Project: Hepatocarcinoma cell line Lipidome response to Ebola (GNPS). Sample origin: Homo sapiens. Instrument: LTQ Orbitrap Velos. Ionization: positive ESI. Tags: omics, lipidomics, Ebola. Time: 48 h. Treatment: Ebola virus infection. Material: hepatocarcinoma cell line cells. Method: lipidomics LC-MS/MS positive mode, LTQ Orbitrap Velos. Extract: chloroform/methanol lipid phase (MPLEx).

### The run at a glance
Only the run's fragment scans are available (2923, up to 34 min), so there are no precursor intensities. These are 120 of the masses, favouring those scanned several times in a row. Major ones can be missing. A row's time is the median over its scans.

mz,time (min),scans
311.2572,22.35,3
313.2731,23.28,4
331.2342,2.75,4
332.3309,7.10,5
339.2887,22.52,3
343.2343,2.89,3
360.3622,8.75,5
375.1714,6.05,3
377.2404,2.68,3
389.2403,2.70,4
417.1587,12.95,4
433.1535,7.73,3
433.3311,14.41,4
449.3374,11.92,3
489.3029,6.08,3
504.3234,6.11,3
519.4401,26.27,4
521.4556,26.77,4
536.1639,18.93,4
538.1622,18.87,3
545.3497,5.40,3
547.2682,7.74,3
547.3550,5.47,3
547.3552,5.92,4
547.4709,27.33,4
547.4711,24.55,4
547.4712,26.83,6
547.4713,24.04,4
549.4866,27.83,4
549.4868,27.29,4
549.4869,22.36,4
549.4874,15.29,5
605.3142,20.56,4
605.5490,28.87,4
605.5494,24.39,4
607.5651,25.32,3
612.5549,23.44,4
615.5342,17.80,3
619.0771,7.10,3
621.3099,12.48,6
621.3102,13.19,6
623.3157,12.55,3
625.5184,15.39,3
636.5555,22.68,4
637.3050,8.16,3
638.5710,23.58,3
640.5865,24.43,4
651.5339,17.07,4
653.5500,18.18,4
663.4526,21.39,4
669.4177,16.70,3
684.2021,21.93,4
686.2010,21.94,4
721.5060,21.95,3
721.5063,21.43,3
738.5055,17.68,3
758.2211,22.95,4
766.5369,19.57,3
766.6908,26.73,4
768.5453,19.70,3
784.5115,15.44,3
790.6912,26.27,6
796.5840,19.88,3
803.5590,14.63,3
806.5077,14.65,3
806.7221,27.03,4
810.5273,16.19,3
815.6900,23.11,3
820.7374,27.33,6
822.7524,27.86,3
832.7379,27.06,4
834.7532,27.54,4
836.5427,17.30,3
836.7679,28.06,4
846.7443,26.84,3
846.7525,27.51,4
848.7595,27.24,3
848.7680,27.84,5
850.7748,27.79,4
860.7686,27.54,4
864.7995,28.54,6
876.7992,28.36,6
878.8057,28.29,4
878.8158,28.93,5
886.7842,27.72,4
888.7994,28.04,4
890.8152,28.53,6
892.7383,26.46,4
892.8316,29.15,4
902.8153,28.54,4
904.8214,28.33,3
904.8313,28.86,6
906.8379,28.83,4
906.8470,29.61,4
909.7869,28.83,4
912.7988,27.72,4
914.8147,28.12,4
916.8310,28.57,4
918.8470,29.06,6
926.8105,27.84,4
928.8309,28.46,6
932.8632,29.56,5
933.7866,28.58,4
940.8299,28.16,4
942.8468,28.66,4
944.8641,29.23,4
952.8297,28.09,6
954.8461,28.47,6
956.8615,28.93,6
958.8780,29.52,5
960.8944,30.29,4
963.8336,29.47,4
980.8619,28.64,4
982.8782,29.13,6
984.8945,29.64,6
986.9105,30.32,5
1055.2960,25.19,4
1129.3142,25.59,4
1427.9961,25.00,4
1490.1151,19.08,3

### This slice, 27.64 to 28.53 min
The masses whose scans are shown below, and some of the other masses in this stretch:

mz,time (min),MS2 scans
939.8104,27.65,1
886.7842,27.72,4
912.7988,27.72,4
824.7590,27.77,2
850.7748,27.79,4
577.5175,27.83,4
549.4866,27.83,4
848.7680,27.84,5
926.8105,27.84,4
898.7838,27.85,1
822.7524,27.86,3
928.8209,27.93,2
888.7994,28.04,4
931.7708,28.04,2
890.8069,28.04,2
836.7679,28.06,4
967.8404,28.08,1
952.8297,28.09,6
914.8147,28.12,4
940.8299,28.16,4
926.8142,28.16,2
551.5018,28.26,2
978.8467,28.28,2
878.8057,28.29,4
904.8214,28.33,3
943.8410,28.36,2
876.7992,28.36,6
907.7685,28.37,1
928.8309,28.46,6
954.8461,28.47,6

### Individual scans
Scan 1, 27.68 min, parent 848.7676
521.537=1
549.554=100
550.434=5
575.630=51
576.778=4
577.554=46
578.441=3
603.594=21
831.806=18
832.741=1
Ion formula probably C53H102NO6+. Much of the strong signal is not assigned to this ion.

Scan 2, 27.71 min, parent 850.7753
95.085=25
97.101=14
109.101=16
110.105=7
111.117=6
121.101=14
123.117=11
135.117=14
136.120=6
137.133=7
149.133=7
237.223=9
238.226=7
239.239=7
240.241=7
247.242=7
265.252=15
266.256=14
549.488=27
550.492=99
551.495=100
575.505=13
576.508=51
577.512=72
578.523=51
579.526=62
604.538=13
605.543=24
Composition C53H102NO6+; not identified further. What was isolated is the M+2 isotope of that ion.

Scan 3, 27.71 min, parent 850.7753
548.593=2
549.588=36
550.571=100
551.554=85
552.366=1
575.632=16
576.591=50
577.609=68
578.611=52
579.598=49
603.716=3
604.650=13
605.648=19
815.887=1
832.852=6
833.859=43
Ion formula probably C53H102NO6+. What was isolated is the M+2 isotope of that ion.

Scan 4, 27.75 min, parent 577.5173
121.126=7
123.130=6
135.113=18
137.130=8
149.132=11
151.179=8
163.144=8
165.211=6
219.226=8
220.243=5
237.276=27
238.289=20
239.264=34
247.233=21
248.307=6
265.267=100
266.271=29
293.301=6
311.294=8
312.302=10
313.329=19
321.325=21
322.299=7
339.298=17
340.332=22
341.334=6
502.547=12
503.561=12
Composition C37H69O4+; not identified further. This scan alone may not settle the call.

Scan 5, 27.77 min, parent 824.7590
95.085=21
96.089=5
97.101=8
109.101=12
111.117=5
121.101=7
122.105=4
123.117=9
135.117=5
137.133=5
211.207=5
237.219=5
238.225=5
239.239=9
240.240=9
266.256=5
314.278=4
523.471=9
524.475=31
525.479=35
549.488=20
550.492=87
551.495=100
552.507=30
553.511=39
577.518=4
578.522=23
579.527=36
Ion formula probably C51H100NO6+. What was isolated is the M+2 isotope of that ion.

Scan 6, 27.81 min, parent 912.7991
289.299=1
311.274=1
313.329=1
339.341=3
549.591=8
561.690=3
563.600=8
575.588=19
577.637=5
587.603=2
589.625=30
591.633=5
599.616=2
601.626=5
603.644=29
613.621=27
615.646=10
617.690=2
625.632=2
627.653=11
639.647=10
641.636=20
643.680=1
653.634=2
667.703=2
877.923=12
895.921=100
Composition C58H106NO6+; not identified further. This scan alone may not settle the call.

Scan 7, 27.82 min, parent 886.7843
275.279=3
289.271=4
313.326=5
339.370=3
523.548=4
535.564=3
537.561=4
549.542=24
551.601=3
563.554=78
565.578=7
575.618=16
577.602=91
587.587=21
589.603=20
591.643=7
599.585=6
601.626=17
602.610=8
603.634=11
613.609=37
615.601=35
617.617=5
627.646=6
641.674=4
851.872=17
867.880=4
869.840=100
Ion formula probably C56H104NO6+.

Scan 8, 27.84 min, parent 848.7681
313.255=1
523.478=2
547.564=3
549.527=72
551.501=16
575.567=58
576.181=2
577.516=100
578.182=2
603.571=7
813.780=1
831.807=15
Composition C53H102NO6+; not identified further.

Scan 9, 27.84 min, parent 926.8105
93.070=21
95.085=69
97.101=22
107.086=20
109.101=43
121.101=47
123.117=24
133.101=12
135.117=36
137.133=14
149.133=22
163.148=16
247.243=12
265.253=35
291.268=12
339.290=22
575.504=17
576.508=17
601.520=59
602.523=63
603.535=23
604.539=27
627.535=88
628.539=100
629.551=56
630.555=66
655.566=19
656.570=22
Composition C59H108NO6+; not identified further. Confidence 0.93. Class: Glycerolipids.
Fragment ions:
  93.070 C7H9+
  95.085 C7H11+
  97.101 C7H13+
  107.086 C8H11+
  109.101 C8H13+
  121.101 C9H13+
  123.117 C9H15+
  133.101 C10H13+
  135.117 C10H15+
  137.133 C10H17+
  149.133 C11H17+
  163.148 C12H19+
  247.243 C18H31+
  265.253 C18H33O+
  291.268 C20H35O+
  339.290 C21H39O3+
  575.504 C37H67O4+
  601.520 C39H69O4+
  603.535 C39H71O4+
  627.535 C41H71O4+
  629.551 C41H73O4+
  655.566 C43H75O4+

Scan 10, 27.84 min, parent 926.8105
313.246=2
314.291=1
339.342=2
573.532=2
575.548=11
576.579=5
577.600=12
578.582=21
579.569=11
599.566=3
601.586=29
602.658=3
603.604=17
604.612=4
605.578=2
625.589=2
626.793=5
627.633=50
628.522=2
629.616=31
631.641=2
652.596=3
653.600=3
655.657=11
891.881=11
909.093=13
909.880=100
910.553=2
Ion formula probably C59H106NO6+. What was isolated is the M+2 isotope of that ion.

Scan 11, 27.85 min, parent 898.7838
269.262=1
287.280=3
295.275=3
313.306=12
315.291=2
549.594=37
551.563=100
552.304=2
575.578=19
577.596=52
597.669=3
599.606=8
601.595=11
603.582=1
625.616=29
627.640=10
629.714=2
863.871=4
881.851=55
Ion formula probably C57H104NO6+. This scan alone may not settle the call. Confidence 0.75.
Fragment ions:
  575.578 C39H75O2+
  601.595 C41H77O2+

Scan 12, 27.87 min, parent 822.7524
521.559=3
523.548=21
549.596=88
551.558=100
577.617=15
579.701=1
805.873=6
Ion formula probably C51H100NO6+. This scan alone may not settle the call.

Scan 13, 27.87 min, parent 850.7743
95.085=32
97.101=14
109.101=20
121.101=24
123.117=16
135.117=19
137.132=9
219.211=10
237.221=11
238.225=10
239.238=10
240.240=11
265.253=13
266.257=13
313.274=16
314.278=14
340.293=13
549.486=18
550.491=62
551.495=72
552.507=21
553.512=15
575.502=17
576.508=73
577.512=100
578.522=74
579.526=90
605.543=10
Ion formula probably C53H102NO6+. What was isolated is the M+2 isotope of that ion.

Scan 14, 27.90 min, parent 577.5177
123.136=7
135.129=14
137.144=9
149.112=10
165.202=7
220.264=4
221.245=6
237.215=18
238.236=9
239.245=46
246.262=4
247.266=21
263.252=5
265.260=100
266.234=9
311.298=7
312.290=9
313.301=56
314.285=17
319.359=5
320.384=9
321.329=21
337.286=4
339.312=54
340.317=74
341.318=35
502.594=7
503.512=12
Composition C37H69O4+; not identified further. This scan alone may not settle the call.

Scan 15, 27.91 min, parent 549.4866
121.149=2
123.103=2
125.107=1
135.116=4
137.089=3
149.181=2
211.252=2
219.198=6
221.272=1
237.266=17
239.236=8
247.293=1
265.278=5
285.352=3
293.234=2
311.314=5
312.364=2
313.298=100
Composition C35H65O4+; not identified further. This scan alone may not settle the call. Much of the strong signal is not assigned to this ion.

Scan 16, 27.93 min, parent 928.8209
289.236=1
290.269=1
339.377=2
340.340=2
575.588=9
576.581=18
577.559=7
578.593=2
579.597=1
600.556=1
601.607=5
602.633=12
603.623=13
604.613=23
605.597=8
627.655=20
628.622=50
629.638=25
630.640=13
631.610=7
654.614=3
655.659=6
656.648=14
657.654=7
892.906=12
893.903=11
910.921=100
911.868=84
Composition C59H108NO6+; not identified further. What was isolated is the M+2 isotope of that ion.

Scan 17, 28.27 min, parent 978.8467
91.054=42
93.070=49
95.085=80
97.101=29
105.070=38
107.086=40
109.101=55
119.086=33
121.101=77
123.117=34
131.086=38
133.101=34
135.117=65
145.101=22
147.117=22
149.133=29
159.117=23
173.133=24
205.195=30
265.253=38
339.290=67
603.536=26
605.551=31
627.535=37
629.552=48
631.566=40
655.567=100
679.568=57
[M+NH4]+ of TG 60:7, C63H108O6 (rule-based lipid annotation).
Fragment ions:
  91.054 C7H7+
  93.070 C7H9+
  95.085 C7H11+
  97.101 C7H13+
  105.070 C8H9+
  107.086 C8H11+
  109.101 C8H13+
  119.086 C9H11+
  121.101 C9H13+
  123.117 C9H15+
  131.086 C10H11+
  133.101 C10H13+
  135.117 C10H15+
  145.101 C11H13+
  147.117 C11H15+
  149.133 C11H17+
  159.117 C12H15+
  173.133 C13H17+
  205.195 C15H25+
  265.253 C18H33O+
  339.290 C21H39O3+
  603.536 C39H71O4+
  605.551 C39H73O4+
  627.535 C41H71O4+
  629.552 C41H73O4+
  631.566 C41H75O4+
  655.567 C43H75O4+
  679.568 C45H75O4+

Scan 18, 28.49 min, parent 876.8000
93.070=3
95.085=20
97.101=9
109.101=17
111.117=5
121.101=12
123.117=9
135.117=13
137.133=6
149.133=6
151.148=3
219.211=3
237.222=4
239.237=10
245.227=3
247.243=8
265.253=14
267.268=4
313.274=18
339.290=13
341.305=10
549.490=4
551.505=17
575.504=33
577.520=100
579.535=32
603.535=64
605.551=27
Level 3: TG 52:2 | C55H102O6 | [M+NH4]+.
Fragment ions:
  95.085 C7H11+
  97.101 C7H13+
  109.101 C8H13+
  111.117 C8H15+
  121.101 C9H13+
  123.117 C9H15+
  135.117 C10H15+
  137.133 C10H17+
  149.133 C11H17+
  239.237 C16H31O+
  247.243 C18H31+
  265.253 C18H33O+
  267.268 C18H35O+
  313.274 C19H37O3+
  339.290 C21H39O3+
  341.305 C21H41O3+
  549.490 C35H65O4+
  551.505 C35H67O4+
  575.504 C37H67O4+
  577.520 C37H69O4+
  579.535 C37H71O4+
  603.535 C39H71O4+
  605.551 C39H73O4+

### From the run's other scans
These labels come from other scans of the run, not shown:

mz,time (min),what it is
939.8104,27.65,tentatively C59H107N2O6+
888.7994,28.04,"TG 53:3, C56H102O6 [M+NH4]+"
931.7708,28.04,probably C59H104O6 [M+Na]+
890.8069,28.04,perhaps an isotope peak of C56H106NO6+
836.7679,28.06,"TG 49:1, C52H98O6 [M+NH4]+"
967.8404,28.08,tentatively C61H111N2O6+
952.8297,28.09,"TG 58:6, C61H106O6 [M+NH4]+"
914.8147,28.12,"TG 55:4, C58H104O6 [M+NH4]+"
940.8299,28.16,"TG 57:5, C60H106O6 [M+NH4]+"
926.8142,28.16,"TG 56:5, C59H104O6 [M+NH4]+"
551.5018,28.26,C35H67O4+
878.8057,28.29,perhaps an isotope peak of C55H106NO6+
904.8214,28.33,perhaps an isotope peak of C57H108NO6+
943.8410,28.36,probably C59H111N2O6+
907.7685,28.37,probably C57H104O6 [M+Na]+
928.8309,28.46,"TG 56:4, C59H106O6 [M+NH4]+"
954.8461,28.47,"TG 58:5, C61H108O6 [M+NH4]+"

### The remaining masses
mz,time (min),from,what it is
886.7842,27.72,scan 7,tentatively C56H104NO6+
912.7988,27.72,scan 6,probably C58H106NO6+
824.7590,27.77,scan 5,perhaps an isotope peak of C51H100NO6+
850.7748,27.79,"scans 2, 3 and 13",perhaps an isotope peak of C53H102NO6+
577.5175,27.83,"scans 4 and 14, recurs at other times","probably C37H69O4+ (perhaps background, or a peak's tail)"
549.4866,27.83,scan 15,probably C35H65O4+ (the spectrum may be mixed)
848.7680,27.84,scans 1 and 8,tentatively C53H102NO6+ (the spectrum may be mixed)
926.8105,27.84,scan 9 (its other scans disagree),C59H108NO6+
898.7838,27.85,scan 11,tentatively C57H104NO6+
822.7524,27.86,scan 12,tentatively C51H100NO6+
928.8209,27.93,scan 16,perhaps an isotope peak of C59H108NO6+
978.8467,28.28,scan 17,"TG 60:7, C63H108O6 [M+NH4]+"
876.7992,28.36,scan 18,"TG 52:2, C55H102O6 [M+NH4]+"